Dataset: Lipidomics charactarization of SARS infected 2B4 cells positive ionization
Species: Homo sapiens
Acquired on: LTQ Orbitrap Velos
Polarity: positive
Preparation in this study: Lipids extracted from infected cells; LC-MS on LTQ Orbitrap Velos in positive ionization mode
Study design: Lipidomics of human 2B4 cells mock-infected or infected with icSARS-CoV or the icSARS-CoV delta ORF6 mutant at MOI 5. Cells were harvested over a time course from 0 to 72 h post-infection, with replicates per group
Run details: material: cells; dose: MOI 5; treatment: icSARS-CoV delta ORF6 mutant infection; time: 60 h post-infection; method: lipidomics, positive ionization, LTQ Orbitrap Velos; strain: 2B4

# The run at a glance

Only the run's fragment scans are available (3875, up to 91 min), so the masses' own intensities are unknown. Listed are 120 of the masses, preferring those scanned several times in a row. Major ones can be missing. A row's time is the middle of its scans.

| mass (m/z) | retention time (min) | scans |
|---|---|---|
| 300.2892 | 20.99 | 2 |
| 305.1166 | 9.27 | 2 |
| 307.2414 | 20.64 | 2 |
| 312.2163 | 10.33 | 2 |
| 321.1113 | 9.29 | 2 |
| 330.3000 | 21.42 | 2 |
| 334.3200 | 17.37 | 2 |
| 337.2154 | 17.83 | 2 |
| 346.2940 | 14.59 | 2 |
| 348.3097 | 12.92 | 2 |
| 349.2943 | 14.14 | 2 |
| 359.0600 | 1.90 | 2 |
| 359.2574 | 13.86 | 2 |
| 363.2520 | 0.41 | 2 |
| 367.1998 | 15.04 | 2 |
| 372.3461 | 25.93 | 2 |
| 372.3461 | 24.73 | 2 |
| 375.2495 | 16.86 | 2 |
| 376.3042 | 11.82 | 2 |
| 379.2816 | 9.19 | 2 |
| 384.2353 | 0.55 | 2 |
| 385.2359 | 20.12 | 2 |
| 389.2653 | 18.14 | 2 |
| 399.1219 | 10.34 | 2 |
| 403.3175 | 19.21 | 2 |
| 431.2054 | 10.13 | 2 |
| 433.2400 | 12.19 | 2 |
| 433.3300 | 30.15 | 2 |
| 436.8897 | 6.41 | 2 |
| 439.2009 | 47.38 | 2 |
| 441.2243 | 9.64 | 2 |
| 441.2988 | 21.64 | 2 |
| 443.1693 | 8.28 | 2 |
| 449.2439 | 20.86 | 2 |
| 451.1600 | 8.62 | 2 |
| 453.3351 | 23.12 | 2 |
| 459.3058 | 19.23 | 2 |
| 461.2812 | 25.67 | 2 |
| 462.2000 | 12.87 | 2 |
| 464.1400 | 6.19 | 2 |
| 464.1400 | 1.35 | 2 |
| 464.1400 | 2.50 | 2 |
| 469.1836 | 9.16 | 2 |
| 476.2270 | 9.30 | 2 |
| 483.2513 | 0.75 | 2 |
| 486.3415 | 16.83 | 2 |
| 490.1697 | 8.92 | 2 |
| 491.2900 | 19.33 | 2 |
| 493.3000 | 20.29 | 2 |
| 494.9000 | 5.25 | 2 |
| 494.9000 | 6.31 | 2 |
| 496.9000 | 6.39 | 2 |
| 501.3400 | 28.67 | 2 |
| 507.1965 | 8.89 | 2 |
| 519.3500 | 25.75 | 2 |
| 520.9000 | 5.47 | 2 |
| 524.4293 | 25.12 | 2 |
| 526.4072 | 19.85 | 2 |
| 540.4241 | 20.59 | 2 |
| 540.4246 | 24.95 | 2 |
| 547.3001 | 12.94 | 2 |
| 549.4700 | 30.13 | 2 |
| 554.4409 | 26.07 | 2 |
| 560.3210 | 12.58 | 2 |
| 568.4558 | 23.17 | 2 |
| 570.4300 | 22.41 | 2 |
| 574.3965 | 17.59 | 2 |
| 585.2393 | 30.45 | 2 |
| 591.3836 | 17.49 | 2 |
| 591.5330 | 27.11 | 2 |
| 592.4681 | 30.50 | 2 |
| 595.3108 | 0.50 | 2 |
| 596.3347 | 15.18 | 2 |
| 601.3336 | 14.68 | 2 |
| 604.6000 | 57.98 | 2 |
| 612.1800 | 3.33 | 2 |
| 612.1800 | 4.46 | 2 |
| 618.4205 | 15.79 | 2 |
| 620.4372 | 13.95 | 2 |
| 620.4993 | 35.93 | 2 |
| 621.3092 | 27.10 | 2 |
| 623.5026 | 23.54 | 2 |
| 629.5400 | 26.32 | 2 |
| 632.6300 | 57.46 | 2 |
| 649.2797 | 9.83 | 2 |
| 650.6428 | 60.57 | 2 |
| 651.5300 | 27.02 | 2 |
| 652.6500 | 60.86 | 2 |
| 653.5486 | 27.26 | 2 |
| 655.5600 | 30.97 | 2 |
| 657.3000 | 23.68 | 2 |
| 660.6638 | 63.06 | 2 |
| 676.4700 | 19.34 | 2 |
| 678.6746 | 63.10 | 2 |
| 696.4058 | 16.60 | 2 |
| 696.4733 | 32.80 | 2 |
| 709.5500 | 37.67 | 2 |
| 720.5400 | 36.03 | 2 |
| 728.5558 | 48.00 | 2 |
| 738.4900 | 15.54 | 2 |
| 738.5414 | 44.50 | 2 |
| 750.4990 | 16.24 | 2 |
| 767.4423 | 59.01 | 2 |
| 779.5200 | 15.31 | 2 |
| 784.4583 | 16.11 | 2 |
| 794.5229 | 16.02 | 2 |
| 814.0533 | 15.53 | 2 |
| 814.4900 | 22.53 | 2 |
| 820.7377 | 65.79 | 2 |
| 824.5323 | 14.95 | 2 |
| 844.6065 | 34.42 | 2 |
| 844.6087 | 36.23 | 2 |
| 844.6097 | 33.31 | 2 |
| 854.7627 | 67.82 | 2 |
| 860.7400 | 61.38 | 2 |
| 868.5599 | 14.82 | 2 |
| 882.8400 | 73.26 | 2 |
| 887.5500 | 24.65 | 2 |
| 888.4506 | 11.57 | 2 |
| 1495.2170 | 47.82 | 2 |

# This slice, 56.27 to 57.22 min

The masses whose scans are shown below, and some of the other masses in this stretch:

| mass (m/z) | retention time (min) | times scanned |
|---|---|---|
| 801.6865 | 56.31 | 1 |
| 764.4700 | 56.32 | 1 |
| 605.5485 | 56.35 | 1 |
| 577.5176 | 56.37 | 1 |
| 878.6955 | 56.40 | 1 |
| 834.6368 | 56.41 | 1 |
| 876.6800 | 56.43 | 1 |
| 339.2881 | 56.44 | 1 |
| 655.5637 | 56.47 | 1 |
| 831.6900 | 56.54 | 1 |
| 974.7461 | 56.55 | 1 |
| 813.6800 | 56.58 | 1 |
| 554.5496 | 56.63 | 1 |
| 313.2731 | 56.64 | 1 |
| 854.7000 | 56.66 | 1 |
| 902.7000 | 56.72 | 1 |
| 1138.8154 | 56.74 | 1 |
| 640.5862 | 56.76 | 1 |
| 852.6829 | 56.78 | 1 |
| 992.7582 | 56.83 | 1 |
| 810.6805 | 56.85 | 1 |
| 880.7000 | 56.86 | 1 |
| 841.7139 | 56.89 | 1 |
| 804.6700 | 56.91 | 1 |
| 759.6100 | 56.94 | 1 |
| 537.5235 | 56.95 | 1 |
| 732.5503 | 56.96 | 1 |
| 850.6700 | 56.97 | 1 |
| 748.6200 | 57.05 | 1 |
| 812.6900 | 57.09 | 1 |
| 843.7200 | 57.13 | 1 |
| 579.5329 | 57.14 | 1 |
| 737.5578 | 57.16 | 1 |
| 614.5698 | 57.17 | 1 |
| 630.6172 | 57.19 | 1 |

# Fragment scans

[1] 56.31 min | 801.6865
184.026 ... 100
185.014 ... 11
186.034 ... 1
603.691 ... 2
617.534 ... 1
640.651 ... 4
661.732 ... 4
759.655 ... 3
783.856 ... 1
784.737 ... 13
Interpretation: Best ion formula, uncertain: C46H94N2O6P+. This scan alone may not settle the call.

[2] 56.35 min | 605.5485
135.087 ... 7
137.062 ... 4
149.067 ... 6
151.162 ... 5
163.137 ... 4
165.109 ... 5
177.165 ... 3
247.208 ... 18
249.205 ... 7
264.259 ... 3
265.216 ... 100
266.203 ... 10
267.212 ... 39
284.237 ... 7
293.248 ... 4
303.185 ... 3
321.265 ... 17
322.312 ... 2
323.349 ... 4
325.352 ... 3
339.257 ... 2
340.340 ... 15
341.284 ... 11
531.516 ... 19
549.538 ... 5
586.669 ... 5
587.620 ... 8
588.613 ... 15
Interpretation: Best ion formula, uncertain: C39H73O4+. Estimated probability 0.83.
Assigned peaks:
- m/z 531.516 C36H67O2+
- m/z 293.248 C19H33O2+
- m/z 266.203 C20H26+•
- m/z 265.216 C17H29O2+
- m/z 249.205 C13H29O4+

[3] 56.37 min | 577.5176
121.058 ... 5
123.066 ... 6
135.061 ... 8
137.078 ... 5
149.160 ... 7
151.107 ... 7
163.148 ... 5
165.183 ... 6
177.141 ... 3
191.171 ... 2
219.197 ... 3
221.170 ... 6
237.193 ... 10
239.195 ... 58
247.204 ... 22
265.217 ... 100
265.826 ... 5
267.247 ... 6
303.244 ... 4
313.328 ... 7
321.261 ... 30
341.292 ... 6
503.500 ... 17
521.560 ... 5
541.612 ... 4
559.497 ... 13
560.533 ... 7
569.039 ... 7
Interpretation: Best ion formula, uncertain: C37H69O4+.

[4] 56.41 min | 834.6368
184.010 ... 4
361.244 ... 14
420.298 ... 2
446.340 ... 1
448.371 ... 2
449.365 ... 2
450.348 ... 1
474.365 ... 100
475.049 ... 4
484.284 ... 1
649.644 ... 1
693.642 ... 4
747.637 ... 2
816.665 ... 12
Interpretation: Ion formula C49H89NO7P+; adduct and structure open. This scan alone may not settle the call.

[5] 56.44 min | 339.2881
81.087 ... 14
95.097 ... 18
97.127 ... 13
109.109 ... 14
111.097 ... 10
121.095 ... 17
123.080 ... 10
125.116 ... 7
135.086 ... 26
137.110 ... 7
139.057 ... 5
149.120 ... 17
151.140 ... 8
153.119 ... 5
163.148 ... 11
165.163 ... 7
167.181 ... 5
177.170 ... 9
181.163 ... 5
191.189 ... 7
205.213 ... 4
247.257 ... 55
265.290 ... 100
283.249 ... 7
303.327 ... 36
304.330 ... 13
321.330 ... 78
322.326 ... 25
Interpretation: Best ion formula, uncertain: C21H39O3+. This scan alone may not settle the call. Some main peaks are unassigned, so the spectrum may be mixed.

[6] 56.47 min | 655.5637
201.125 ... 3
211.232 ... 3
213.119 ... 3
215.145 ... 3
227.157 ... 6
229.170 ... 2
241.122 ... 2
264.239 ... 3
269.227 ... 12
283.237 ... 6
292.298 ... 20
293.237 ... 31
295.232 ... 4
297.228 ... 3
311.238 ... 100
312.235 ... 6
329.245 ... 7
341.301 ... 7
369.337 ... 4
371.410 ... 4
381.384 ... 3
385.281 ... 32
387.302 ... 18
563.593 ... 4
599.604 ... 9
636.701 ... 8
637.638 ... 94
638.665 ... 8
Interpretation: Ion formula C43H75O4+; adduct and structure open. This scan alone may not settle the call. Some main peaks are unassigned, so the spectrum may be mixed.

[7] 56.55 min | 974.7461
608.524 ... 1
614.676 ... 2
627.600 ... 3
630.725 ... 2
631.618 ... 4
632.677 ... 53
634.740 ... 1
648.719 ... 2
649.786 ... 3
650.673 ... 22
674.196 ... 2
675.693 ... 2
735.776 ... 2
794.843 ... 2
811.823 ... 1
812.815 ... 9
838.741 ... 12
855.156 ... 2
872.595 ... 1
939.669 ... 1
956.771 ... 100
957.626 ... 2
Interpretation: Best ion formula, uncertain: C54H104NO13+. This scan alone may not settle the call. Some main peaks are unassigned, so the spectrum may be mixed.

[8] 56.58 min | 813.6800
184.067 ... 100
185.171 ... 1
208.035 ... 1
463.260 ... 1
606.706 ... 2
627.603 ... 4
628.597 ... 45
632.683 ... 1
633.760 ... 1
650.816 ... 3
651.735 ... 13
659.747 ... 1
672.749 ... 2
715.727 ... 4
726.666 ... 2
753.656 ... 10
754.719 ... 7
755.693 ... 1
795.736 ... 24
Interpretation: Best ion formula, uncertain: C47H94N2O6P+. This scan alone may not settle the call. Some main peaks are unassigned, so the spectrum may be mixed.

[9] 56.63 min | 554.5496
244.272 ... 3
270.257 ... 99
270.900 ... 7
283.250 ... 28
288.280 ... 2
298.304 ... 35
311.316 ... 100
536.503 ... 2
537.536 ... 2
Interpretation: Best ion formula, uncertain: C35H72NO3+.

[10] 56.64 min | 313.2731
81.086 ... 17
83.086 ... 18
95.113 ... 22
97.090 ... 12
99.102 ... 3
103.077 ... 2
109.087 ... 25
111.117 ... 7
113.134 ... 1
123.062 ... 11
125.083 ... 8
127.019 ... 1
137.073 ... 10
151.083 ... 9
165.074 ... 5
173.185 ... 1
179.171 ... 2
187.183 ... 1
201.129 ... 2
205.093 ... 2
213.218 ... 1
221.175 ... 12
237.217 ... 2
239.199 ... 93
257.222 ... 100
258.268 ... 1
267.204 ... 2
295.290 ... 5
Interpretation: Best ion formula, uncertain: C19H37O3+. Some main peaks are unassigned, so the spectrum may be mixed.

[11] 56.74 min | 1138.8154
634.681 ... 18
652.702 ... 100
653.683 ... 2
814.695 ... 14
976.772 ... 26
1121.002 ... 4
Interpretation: Best ion formula, uncertain: C60H116NO18+. This scan alone may not settle the call.

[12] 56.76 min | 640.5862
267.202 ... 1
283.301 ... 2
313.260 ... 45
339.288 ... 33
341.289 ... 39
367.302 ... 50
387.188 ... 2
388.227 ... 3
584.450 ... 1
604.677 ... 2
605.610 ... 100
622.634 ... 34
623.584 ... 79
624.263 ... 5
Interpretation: Best ion formula, uncertain: C39H78NO5+. Some main peaks are unassigned, so the spectrum may be mixed.

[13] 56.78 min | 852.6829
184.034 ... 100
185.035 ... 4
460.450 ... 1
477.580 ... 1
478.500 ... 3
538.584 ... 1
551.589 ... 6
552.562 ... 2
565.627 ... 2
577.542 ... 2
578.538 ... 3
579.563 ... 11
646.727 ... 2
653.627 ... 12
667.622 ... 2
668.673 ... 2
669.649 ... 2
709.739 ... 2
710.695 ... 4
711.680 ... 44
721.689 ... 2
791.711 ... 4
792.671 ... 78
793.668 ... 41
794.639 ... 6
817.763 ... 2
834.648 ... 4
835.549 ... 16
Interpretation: Ion formula C50H95NO7P+; adduct and structure open. This scan alone may not settle the call.

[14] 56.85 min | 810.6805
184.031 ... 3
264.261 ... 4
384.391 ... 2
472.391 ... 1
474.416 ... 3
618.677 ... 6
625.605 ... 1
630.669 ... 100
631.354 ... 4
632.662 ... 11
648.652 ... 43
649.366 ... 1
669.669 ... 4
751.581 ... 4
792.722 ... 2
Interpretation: Best ion formula, uncertain: C48H92NO8+. This scan alone may not settle the call. Estimated probability 0.70.

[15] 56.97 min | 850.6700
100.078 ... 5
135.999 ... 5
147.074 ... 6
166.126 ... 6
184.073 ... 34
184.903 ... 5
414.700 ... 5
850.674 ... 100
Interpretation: Lipid: PC O-42:5 (C50H92NO7P, [M+H]+).
Assigned peaks:
- m/z 850.674 C50H93NO7P+ (precursor)
- m/z 184.073 C5H15NO4P+

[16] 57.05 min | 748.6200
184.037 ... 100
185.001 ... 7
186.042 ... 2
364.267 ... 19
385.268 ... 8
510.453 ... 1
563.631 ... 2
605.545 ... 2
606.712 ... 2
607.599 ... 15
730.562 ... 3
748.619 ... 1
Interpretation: Probably PE O-37:0, C42H86NO7P, as [M+H]+. Estimated probability 0.78.
Assigned peaks:
- m/z 748.619 C42H87NO7P+ (precursor)
- m/z 607.599 C40H79O3+
- m/z 185.001 C7H6O4P+
- m/z 184.037 C4H11NO5P+

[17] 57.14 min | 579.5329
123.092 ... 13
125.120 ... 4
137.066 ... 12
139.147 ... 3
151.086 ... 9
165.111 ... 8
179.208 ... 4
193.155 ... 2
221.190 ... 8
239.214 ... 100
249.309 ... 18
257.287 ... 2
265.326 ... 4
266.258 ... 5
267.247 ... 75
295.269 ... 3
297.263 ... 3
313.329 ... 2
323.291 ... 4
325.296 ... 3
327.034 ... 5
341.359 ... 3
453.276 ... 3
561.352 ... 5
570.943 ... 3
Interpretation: Ion formula C37H71O4+; adduct and structure open. This scan alone may not settle the call.

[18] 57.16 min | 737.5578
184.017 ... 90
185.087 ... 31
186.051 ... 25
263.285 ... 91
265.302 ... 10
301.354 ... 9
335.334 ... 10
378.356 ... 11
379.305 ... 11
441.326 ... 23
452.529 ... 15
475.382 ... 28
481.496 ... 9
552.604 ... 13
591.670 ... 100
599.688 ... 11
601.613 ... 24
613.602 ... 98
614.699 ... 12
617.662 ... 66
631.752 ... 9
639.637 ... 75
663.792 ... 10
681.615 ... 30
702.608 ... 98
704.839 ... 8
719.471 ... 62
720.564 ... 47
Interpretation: Best ion formula, uncertain: C42H78N2O6P+. This scan alone may not settle the call. Some main peaks are unassigned, so the spectrum may be mixed.

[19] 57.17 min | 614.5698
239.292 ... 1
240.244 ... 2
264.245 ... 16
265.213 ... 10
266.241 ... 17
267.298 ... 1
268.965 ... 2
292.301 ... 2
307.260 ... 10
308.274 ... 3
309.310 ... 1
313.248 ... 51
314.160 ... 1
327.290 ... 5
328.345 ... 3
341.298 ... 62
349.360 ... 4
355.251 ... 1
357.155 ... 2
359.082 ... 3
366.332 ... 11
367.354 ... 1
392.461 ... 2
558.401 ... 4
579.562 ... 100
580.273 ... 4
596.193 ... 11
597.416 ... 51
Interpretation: Best ion formula, uncertain: C37H76NO5+.

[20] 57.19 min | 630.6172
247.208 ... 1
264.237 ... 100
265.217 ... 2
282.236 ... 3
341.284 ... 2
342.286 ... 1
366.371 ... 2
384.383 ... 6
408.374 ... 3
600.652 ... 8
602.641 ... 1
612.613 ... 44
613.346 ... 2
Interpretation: Best ion formula, uncertain: C42H80NO2+. This scan alone may not settle the call. Some main peaks are unassigned, so the spectrum may be mixed.

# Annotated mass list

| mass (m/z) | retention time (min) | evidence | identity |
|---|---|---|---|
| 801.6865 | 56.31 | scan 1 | tentatively C46H94N2O6P+ |
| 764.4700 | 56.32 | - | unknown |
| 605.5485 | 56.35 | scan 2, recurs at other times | tentatively C39H73O4+ (perhaps background, or a peak's tail) |
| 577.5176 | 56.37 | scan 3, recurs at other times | tentatively C37H69O4+ (perhaps background, or a peak's tail) |
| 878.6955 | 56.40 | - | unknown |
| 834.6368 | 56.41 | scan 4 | probably C49H89NO7P+ |
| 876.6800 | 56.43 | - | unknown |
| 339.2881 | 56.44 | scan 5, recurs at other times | tentatively C21H39O3+ (the spectrum may be mixed) (perhaps background, or a peak's tail) |
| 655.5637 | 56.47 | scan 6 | probably C43H75O4+ (the spectrum may be mixed) |
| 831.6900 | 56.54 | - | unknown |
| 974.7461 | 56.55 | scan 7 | tentatively C54H104NO13+ (the spectrum may be mixed) |
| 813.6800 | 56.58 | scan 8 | tentatively C47H94N2O6P+ (the spectrum may be mixed) |
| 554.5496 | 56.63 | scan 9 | tentatively C35H72NO3+ |
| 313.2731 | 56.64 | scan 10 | tentatively C19H37O3+ (the spectrum may be mixed) |
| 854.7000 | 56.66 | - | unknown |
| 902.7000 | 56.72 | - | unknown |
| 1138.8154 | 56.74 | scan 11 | tentatively C60H116NO18+ |
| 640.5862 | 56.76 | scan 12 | tentatively C39H78NO5+ (the spectrum may be mixed) |
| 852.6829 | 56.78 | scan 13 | probably C50H95NO7P+ |
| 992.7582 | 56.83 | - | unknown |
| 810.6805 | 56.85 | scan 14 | tentatively C48H92NO8+ |
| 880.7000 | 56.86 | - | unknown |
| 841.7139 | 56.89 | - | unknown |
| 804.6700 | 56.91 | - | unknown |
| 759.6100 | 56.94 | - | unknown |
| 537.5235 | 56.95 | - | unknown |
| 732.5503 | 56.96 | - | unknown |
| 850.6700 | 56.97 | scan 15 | PC O-42:5, C50H92NO7P [M+H]+ |
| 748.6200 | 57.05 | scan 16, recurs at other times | likely PE O-37:0, C42H86NO7P [M+H]+ (perhaps background, or a peak's tail) |
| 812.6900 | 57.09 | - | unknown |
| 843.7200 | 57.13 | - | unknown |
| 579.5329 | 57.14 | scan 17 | probably C37H71O4+ |
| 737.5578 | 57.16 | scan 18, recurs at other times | tentatively C42H78N2O6P+ (the spectrum may be mixed) (perhaps background, or a peak's tail) |
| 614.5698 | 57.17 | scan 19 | tentatively C37H76NO5+ |
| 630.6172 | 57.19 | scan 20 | tentatively C42H80NO2+ (the spectrum may be mixed) |